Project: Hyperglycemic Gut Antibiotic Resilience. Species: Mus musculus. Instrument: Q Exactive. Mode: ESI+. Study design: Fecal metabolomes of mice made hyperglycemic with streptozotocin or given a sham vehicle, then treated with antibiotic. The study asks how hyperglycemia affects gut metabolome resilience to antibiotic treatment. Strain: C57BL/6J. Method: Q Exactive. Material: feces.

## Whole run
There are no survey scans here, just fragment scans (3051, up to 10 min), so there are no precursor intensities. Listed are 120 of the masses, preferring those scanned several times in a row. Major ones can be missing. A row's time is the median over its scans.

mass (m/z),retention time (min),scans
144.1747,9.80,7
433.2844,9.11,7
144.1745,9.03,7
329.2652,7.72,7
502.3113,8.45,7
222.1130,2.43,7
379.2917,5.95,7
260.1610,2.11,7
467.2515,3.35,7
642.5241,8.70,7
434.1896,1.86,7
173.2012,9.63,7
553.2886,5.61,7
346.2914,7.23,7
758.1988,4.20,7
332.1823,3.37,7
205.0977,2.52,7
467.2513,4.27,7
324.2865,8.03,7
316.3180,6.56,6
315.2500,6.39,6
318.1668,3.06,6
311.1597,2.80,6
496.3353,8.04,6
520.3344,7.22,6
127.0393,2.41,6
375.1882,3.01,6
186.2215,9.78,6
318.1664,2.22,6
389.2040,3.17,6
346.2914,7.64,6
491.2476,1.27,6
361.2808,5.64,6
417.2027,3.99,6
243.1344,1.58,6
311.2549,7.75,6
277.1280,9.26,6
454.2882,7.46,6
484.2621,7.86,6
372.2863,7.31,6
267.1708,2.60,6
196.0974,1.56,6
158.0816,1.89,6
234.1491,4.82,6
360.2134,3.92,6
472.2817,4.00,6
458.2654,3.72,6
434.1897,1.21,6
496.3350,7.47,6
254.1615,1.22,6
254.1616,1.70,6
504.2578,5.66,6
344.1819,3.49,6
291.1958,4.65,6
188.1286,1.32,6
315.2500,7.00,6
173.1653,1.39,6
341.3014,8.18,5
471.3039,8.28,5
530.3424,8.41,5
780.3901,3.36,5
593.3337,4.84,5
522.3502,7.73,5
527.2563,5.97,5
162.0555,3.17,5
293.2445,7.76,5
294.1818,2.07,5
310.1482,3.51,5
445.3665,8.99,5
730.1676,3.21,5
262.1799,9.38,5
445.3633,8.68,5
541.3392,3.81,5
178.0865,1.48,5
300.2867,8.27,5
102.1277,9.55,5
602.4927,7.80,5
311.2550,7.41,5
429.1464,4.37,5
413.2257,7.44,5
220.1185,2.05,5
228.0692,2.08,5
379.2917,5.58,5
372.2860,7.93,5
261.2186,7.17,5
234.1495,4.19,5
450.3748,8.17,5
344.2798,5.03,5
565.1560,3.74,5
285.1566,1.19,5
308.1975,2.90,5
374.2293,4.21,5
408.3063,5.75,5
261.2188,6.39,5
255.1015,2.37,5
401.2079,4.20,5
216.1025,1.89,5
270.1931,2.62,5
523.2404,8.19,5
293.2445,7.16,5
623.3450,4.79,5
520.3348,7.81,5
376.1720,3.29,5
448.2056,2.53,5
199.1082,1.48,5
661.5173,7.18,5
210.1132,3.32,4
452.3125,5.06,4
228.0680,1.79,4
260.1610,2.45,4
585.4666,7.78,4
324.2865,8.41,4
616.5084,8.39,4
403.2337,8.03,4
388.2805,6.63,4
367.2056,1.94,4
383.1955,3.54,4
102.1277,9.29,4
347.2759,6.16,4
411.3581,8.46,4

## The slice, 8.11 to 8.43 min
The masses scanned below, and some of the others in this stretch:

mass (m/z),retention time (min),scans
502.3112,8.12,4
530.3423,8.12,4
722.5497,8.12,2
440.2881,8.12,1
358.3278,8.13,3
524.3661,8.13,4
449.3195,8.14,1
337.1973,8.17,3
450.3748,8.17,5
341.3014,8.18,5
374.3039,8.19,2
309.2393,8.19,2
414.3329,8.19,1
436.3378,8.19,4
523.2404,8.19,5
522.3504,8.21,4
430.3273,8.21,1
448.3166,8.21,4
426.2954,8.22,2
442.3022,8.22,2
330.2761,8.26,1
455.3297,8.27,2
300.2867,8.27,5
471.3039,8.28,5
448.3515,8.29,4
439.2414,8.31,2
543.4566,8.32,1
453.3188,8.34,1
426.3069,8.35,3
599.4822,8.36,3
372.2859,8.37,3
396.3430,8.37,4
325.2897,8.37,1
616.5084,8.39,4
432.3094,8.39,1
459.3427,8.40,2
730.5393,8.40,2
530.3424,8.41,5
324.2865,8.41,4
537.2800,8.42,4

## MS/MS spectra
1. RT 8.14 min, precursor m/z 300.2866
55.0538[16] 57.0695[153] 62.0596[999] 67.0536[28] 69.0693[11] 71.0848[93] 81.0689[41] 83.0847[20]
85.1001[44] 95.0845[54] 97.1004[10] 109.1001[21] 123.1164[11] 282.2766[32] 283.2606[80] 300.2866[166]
Likely Palmitoylethanolamide, CCCCCCCCCCCCCCCC(=O)NCCO or a close isomer (C18H37NO2, [M+H]+). Confidence 0.88.
Peak assignments:
- 300.2866 precursor
- 283.2606 C18H35O2+ (loss of NH3)
- 95.0845 C7H11+
- 85.1001 C6H13+
- 81.0689 C6H9+
- 71.0848 C5H11+
- 62.0596 C2H8NO+
- 57.0695 C4H9+

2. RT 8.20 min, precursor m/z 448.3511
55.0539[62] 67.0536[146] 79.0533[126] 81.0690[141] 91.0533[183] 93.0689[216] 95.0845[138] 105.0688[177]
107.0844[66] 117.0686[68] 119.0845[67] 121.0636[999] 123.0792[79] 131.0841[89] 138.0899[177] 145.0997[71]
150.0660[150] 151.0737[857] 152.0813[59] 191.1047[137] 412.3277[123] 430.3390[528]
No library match. Tentative formulas, best first: C26H46N3O3+ 0.44. Losses from the precursor: H2O to 430.3390, 2 H2O to 412.3277. Fragments with one fitting formula: 55.0539 C4H7+.

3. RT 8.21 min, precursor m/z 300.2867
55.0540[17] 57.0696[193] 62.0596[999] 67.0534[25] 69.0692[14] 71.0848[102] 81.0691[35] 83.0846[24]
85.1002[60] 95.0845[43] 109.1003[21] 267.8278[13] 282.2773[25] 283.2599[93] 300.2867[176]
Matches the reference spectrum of Palmitoylethanolamide. Formula C18H37NO2, ion [M+H]+, structure C(CCCC)CCCCCCCCCCC(=O)NCCO. Chain, branch and double-bond positions are not determined.
Peak assignments:
- 300.2867 precursor
- 283.2599 C18H35O2+ (loss of NH3)
- 282.2773 C18H36NO+ (loss of H2O)
- 109.1003 C8H13+
- 95.0845 C7H11+
- 85.1002 C6H13+
- 83.0846 C6H11+
- 81.0691 C6H9+
- 71.0848 C5H11+
- 69.0692 C5H9+
- 67.0534 C5H7+
- 62.0596 C2H8NO+
- 57.0696 C4H9+
- 55.0540 C4H7+

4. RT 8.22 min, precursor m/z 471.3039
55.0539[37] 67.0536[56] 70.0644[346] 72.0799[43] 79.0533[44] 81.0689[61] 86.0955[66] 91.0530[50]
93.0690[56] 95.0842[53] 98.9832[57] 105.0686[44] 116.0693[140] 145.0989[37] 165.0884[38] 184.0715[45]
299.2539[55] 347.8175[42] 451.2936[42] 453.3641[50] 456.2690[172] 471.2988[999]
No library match. No confident formula. Losses from the precursor: HF to 451.2936. Fragments with one fitting formula: 116.0693 C5H10NO2+, 86.0955 C5H12N+, 72.0799 C4H10N+, 70.0644 C4H8N+, 55.0539 C4H7+. Often a marker: 70.0644 (proline immonium); isomers are possible.

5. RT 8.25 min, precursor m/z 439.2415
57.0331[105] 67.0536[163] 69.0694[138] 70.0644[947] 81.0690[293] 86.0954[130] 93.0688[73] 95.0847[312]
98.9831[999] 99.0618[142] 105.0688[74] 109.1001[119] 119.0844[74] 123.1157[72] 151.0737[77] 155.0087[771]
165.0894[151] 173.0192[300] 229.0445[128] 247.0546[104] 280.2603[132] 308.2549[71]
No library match. No confident formula. Fragments with one fitting formula: 86.0954 C5H12N+, 70.0644 C4H8N+, 69.0694 C5H9+, 57.0331 C3H5O+. Often a marker: 70.0644 (proline immonium); isomers are possible.

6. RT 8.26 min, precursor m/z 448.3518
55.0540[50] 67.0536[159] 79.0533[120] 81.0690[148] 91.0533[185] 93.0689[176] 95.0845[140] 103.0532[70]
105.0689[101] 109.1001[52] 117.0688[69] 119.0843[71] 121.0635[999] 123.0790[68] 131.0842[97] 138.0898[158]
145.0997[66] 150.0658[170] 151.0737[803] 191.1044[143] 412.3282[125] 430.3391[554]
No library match. Tentative formulas, best first: C26H46N3O3+ 0.76. If right, neutral C26H45N3O3, [M+H]+. If C26H46N3O3+: peaks explained: 430.3391 C26H44N3O2+, 412.3282 C26H42N3O+, 150.0658 C7H8N3O+, 145.0997 C11H13+, 138.0898 C8H12NO+, 131.0842 C10H11+, 119.0843 C9H11+, 117.0688 C9H9+, 109.1001 C8H13+, 105.0689 C8H9+, 103.0532 C8H7+, 95.0845 C7H11+, 93.0689 C7H9+, 91.0533 C7H7+, 81.0690 C6H9+, 79.0533 C6H7+, 67.0536 C5H7+, 55.0540 C4H7+. Losses from the precursor: H2O to 430.3391, 2 H2O to 412.3282.

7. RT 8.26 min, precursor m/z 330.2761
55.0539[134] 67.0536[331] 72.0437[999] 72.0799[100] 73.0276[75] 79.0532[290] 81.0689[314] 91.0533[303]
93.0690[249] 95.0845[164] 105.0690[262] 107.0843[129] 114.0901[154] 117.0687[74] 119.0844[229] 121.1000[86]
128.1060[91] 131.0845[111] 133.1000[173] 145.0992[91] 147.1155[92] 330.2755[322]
Ion formula C22H36NO+; adduct and structure open. Confidence 0.99.
Peak assignments:
- 330.2755 precursor
- 147.1155 C11H15+
- 133.1000 C10H13+
- 131.0845 C10H11+
- 128.1060 C7H14NO+
- 121.1000 C9H13+
- 119.0844 C9H11+
- 117.0687 C9H9+
- 114.0901 C6H12NO+
- 107.0843 C8H11+
- 105.0690 C8H9+
- 95.0845 C7H11+
- 93.0690 C7H9+
- 91.0533 C7H7+
- 81.0689 C6H9+
- 79.0532 C6H7+
- 72.0799 C4H10N+
- 72.0437 C3H6NO+
- 67.0536 C5H7+
- 55.0539 C4H7+

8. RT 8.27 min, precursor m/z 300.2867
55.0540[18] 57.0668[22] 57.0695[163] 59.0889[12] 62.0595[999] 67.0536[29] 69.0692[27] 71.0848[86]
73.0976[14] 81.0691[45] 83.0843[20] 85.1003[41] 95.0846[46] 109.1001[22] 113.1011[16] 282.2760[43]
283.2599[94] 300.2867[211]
Level 2: Palmitoylethanolamide | C18H37NO2 | [M+H]+ | CCCCCCCCCCCCCCCC(=O)NCCO The spectrum does not place double bonds or branches.
Peak assignments:
- 300.2867 precursor
- 283.2599 C18H35O2+ (loss of NH3)
- 282.2760 C18H36NO+ (loss of H2O)
- 109.1001 C8H13+
- 95.0846 C7H11+
- 85.1003 C6H13+
- 83.0843 C6H11+
- 81.0691 C6H9+
- 71.0848 C5H11+
- 69.0692 C5H9+
- 67.0536 C5H7+
- 62.0595 C2H8NO+
- 57.0695 C4H9+
- 55.0540 C4H7+

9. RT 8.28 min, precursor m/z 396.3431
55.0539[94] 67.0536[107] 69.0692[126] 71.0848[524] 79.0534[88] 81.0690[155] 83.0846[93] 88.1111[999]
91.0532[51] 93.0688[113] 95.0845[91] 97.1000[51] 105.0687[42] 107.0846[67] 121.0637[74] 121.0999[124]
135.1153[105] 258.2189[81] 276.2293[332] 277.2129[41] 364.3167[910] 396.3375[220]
C24H46NO3+; most likely C24H45NO3 as [M+H]+. No structure assigned. A better scan would help confirm this. Confidence 0.76.
Peak assignments:
- 364.3167 C23H42NO2+ (loss of CH4O)
- 135.1153 C10H15+
- 121.0999 C9H13+
- 121.0637 C8H9O+
- 107.0846 C8H11+
- 105.0687 C8H9+
- 97.1000 C7H13+
- 95.0845 C7H11+
- 93.0688 C7H9+
- 91.0532 C7H7+
- 88.1111 C5H14N+
- 83.0846 C6H11+
- 81.0690 C6H9+
- 79.0534 C6H7+
- 71.0848 C5H11+
- 69.0692 C5H9+
- 67.0536 C5H7+
- 55.0539 C4H7+

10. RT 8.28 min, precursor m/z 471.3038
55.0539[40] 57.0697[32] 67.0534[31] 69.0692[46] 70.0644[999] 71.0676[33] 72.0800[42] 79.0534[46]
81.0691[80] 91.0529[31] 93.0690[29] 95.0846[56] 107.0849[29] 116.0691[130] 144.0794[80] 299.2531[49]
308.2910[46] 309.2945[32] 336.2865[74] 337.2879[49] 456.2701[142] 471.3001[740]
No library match. No confident formula. Fragments with one fitting formula: 116.0691 C5H10NO2+, 70.0644 C4H8N+. Often a marker: 70.0644 (proline immonium); isomers are possible.

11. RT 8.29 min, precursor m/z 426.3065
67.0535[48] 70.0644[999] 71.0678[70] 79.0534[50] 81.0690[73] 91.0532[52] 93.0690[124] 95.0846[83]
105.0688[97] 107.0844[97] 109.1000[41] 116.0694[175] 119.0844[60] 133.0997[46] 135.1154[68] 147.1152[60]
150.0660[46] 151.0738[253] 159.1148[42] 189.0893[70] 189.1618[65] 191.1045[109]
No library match. Tentative formulas, best first: C20H44NO8+ 0.58; C24H44NO3S+ 0.17. If C20H44NO8+: assigned product ions: 191.1045 C12H15O2+, 189.1618 C14H21+, 189.0893 C12H13O2+, 151.0738 C9H11O2+, 147.1152 C11H15+, 135.1154 C10H15+, 133.0997 C10H13+, 119.0844 C9H11+, 116.0694 C5H10NO2+, 109.1000 C8H13+, 107.0844 C8H11+, 105.0688 C8H9+, 95.0846 C7H11+, 93.0690 C7H9+, 91.0532 C7H7+, 81.0690 C6H9+, 79.0534 C6H7+, 70.0644 C4H8N+, 67.0535 C5H7+.

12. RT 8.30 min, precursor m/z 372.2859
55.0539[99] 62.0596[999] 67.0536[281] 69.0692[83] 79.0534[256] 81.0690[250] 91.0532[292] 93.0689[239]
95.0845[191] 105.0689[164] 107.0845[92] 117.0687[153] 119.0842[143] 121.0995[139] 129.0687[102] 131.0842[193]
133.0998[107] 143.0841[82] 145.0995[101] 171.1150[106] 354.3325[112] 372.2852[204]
A weak lead: NAE 22:6, C24H37NO2, [M+H]+. A better scan would help confirm this. Confidence 0.66.
Peak assignments:
- 372.2852 precursor
- 171.1150 C13H15+
- 145.0995 C11H13+
- 143.0841 C11H11+
- 133.0998 C10H13+
- 131.0842 C10H11+
- 129.0687 C10H9+
- 121.0995 C9H13+
- 119.0842 C9H11+
- 117.0687 C9H9+
- 107.0845 C8H11+
- 105.0689 C8H9+
- 95.0845 C7H11+
- 93.0689 C7H9+
- 91.0532 C7H7+
- 81.0690 C6H9+
- 79.0534 C6H7+
- 69.0692 C5H9+
- 67.0536 C5H7+
- 62.0596 C2H8NO+
- 55.0539 C4H7+

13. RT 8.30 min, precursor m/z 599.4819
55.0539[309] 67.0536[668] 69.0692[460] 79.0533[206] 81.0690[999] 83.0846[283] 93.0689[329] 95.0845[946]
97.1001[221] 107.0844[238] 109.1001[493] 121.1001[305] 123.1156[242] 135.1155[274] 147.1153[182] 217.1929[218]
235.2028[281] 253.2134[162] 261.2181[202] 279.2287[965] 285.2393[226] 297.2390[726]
Tentative composition C35H67O7+.
Peak assignments:
- 297.2390 C18H33O3+
- 285.2393 C17H33O3+
- 279.2287 C18H31O2+
- 261.2181 C18H29O+
- 253.2134 C16H29O2+
- 235.2028 C16H27O+
- 217.1929 C16H25+
- 147.1153 C11H15+
- 135.1155 C10H15+
- 123.1156 C9H15+
- 121.1001 C9H13+
- 109.1001 C8H13+
- 107.0844 C8H11+
- 97.1001 C7H13+
- 95.0845 C7H11+
- 93.0689 C7H9+
- 83.0846 C6H11+
- 81.0690 C6H9+
- 79.0533 C6H7+
- 69.0692 C5H9+
- 67.0536 C5H7+
- 55.0539 C4H7+

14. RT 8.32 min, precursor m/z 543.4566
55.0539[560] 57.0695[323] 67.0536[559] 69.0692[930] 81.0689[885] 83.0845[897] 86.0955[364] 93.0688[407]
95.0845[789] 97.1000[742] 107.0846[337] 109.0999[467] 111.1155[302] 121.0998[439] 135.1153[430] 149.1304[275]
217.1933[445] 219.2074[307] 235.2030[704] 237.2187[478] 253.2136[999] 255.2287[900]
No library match. No confident formula. Fragments with one fitting formula: 111.1155 C8H15+, 97.1000 C7H13+, 86.0955 C5H12N+, 83.0845 C6H11+, 69.0692 C5H9+, 57.0695 C4H9+, 55.0539 C4H7+. Often a marker: 86.0955 (leucine or isoleucine immonium); isomers are possible.

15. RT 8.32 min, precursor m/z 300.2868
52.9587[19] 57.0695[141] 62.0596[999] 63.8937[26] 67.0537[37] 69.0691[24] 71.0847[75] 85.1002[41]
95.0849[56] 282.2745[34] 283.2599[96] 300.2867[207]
[M+H]+ of Palmitoylethanolamide (C18H37NO2); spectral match. CCCCCCCCCCCCCCCC(=O)NCCO Chain isomers are possible.
Peak assignments:
- 300.2867 precursor
- 283.2599 C18H35O2+ (loss of NH3)
- 95.0849 C7H11+
- 85.1002 C6H13+
- 71.0847 C5H11+
- 69.0691 C5H9+
- 67.0537 C5H7+
- 62.0596 C2H8NO+
- 57.0695 C4H9+

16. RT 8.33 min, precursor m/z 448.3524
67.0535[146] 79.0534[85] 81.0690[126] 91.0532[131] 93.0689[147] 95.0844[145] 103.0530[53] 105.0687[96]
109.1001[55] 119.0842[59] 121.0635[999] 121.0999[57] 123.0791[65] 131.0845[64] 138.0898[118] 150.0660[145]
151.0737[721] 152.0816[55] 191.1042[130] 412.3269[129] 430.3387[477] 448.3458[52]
Formula C26H45N3O3 ([M+H]+), rings plus double bonds: 6. No structure assigned.
Peak assignments:
- 430.3387 C26H44N3O2+ (loss of H2O)
- 152.0816 C7H10N3O+
- 150.0660 C7H8N3O+
- 138.0898 C8H12NO+
- 131.0845 C10H11+
- 121.0999 C9H13+
- 119.0842 C9H11+
- 109.1001 C8H13+
- 105.0687 C8H9+
- 103.0530 C8H7+
- 95.0844 C7H11+
- 93.0689 C7H9+
- 91.0532 C7H7+
- 81.0690 C6H9+
- 79.0534 C6H7+
- 67.0535 C5H7+

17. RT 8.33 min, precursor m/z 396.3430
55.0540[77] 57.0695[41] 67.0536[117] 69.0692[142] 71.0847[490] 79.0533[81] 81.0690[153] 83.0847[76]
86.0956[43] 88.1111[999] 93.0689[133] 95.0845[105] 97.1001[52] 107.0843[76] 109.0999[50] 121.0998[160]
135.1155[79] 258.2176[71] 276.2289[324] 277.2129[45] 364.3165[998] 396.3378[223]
Tentative composition C24H46NO3+. A better scan would help confirm this. Confidence 0.73.
Peak assignments:
- 135.1155 C10H15+
- 121.0998 C9H13+
- 109.0999 C8H13+
- 107.0843 C8H11+
- 97.1001 C7H13+
- 95.0845 C7H11+
- 93.0689 C7H9+
- 88.1111 C5H14N+
- 86.0956 C5H12N+
- 83.0847 C6H11+
- 81.0690 C6H9+
- 79.0533 C6H7+
- 71.0847 C5H11+
- 69.0692 C5H9+
- 67.0536 C5H7+
- 57.0695 C4H9+
- 55.0540 C4H7+

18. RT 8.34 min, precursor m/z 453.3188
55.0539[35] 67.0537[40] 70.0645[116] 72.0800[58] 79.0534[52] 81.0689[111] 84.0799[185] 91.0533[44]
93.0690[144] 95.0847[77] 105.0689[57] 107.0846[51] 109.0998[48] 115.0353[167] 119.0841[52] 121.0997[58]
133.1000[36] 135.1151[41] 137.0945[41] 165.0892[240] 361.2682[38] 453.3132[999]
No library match. No confident formula. Fragments with one fitting formula: 84.0799 C5H10N+, 72.0800 C4H10N+, 70.0645 C4H8N+, 55.0539 C4H7+. Often a marker: 84.0799 (lysine or pipecolate immonium), 70.0645 (proline immonium); isomers are possible.

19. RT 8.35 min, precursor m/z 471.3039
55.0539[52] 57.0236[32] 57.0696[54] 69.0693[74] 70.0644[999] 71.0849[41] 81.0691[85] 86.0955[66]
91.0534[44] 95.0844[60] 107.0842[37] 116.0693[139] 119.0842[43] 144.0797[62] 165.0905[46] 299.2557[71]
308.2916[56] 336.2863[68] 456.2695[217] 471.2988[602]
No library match. Tentative formulas, best first: C24H43N2O7+ 0.10. Fragments with one fitting formula: 116.0693 C5H10NO2+, 86.0955 C5H12N+, 70.0644 C4H8N+, 69.0693 C5H9+, 57.0696 C4H9+, 55.0539 C4H7+. Often a marker: 70.0644 (proline immonium); isomers are possible.

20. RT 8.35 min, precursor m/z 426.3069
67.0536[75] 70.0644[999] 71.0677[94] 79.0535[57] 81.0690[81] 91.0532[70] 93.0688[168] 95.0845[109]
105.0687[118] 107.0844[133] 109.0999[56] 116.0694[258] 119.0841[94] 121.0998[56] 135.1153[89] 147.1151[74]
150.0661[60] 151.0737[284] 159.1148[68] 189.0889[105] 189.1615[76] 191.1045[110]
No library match. Tentative formulas, best first: C20H44NO8+ 0.64. If C20H44NO8+: assigned ions: 191.1045 C12H15O2+, 189.0889 C12H13O2+, 151.0737 C9H11O2+, 147.1151 C11H15+, 135.1153 C10H15+, 121.0998 C9H13+, 119.0841 C9H11+, 116.0694 C5H10NO2+, 109.0999 C8H13+, 107.0844 C8H11+, 105.0687 C8H9+, 95.0845 C7H11+, 93.0688 C7H9+, 91.0532 C7H7+, 81.0690 C6H9+, 79.0535 C6H7+, 70.0644 C4H8N+, 67.0536 C5H7+.

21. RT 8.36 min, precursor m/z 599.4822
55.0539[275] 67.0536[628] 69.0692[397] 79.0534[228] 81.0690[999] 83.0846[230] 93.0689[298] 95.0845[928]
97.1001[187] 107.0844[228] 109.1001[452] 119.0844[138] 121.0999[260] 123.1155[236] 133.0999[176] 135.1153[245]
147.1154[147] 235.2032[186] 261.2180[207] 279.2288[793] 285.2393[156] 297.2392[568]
Tentative composition C35H67O7+. A better scan would help confirm this. Confidence 0.70.
Peak assignments:
- 297.2392 C18H33O3+
- 285.2393 C17H33O3+
- 279.2288 C18H31O2+
- 235.2032 C16H27O+
- 147.1154 C11H15+
- 135.1153 C10H15+
- 133.0999 C10H13+
- 123.1155 C9H15+
- 121.0999 C9H13+
- 119.0844 C9H11+
- 109.1001 C8H13+
- 107.0844 C8H11+
- 97.1001 C7H13+
- 95.0845 C7H11+
- 93.0689 C7H9+
- 83.0846 C6H11+
- 81.0690 C6H9+
- 79.0534 C6H7+
- 69.0692 C5H9+
- 67.0536 C5H7+
- 55.0539 C4H7+

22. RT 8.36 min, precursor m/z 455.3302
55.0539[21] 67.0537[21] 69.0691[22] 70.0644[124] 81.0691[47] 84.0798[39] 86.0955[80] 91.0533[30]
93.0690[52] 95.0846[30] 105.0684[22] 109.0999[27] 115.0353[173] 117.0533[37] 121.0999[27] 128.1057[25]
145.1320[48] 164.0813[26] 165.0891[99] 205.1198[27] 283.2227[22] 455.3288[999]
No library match. No confident formula. Fragments with one fitting formula: 117.0533 C5H9O3+, 86.0955 C5H12N+, 84.0798 C5H10N+, 70.0644 C4H8N+, 69.0691 C5H9+, 55.0539 C4H7+. Often a marker: 86.0955 (leucine or isoleucine immonium), 84.0798 (lysine or pipecolate immonium), 70.0644 (proline immonium); isomers are possible.

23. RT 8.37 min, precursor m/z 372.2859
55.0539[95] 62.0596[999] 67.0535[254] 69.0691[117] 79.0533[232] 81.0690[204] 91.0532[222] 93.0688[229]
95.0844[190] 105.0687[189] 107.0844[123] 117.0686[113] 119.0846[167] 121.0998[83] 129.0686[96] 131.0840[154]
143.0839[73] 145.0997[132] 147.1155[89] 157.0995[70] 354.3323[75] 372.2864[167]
Probably NAE 22:6, C24H37NO2, as [M+H]+. Confidence 0.73.
Peak assignments:
- 372.2864 precursor
- 157.0995 C12H13+
- 147.1155 C11H15+
- 145.0997 C11H13+
- 143.0839 C11H11+
- 131.0840 C10H11+
- 129.0686 C10H9+
- 121.0998 C9H13+
- 119.0846 C9H11+
- 117.0686 C9H9+
- 107.0844 C8H11+
- 105.0687 C8H9+
- 95.0844 C7H11+
- 93.0688 C7H9+
- 91.0532 C7H7+
- 81.0690 C6H9+
- 79.0533 C6H7+
- 69.0691 C5H9+
- 67.0535 C5H7+
- 62.0596 C2H8NO+
- 55.0539 C4H7+

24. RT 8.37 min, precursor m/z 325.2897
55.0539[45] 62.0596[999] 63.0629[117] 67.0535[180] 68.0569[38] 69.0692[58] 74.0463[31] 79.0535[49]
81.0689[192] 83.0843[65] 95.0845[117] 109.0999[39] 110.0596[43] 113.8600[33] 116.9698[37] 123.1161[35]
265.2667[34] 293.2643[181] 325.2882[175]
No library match. No confident formula. Losses from the precursor: CH4O to 293.2643. Fragments with one fitting formula: 83.0843 C6H11+, 69.0692 C5H9+, 62.0596 C2H8NO+.

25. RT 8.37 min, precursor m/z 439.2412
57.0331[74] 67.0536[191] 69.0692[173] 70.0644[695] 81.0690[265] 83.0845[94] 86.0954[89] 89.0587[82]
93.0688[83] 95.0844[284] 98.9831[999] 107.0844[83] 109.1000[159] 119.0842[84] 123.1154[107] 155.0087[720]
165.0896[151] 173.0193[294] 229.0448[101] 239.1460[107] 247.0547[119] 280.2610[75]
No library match. No confident formula. Fragments with one fitting formula: 89.0587 C4H9O2+, 86.0954 C5H12N+, 83.0845 C6H11+, 70.0644 C4H8N+, 69.0692 C5H9+, 57.0331 C3H5O+. Often a marker: 70.0644 (proline immonium); isomers are possible.

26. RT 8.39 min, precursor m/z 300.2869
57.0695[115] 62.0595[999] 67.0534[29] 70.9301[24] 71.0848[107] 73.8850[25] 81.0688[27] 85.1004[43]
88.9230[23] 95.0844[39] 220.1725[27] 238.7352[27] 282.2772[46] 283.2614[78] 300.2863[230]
[M+H]+ of Palmitoylethanolamide (C18H37NO2); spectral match. CCCCCCCCCCCCCCCC(=O)NCCO The spectrum does not place double bonds or branches.
Peak assignments:
- 300.2863 precursor
- 283.2614 C18H35O2+ (loss of NH3)
- 282.2772 C18H36NO+ (loss of H2O)
- 95.0844 C7H11+
- 85.1004 C6H13+
- 81.0688 C6H9+
- 71.0848 C5H11+
- 67.0534 C5H7+
- 62.0595 C2H8NO+
- 57.0695 C4H9+

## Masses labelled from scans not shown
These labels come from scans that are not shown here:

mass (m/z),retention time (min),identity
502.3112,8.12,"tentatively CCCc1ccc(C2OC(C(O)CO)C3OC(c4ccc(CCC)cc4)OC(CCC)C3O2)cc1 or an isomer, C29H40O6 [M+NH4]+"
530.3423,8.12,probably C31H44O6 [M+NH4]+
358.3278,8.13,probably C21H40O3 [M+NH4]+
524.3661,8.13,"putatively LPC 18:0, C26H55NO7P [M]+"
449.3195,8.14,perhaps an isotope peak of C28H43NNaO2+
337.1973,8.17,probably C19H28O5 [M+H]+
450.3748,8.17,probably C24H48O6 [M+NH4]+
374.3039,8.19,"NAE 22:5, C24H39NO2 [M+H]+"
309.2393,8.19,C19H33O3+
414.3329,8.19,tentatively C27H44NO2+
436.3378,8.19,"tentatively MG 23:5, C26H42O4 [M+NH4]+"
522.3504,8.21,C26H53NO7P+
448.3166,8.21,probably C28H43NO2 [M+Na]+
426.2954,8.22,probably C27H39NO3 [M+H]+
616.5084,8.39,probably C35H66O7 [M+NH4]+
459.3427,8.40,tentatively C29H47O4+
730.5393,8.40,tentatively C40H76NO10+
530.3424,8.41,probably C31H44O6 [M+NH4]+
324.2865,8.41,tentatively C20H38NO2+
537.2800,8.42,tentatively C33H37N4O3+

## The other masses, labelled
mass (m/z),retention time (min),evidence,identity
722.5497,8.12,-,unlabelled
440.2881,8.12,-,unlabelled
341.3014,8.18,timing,probably [M+H]+ of the molecule that gives 358.3278 (C21H40O3)
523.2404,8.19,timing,probably [M+K]+ of the molecule that gives 502.3112 (C29H40O6)
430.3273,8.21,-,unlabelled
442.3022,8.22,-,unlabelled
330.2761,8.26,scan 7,C22H36NO+
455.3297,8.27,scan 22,unlabelled
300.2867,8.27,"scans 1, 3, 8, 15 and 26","likely Palmitoylethanolamide or an isomer, C18H37NO2 [M+H]+"
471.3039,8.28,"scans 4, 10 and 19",unlabelled
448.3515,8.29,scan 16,probably C26H45N3O3 [M+H]+
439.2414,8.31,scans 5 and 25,unlabelled
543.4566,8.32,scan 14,unlabelled
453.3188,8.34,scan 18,unlabelled
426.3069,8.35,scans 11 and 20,unlabelled
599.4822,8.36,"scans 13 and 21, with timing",probably [M+H]+ of the molecule that gives 616.5084 (C35H66O7)
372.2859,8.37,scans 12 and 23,"likely NAE 22:6, C24H37NO2 [M+H]+"
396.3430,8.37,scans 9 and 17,probably C24H45NO3 [M+H]+
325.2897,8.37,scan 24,unlabelled
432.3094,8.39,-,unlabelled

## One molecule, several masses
- At 8.12 min, 2 masses probably come from one molecule, tentatively CCCc1ccc(C2OC(C(O)CO)C3OC(c4ccc(CCC)cc4)OC(CCC)C3O2)cc1 or an isomer (C29H40O6): 502.3112 [M+NH4]+ and 523.2404 [M+K]+.
- At 8.13 min, 2 masses probably come from one molecule, C21H40O3: 358.3278 [M+NH4]+ and 341.3014 [M+H]+.
- At 8.39 min, 2 masses probably come from one molecule, C35H66O7: 616.5084 [M+NH4]+ and 599.4822 [M+H]+.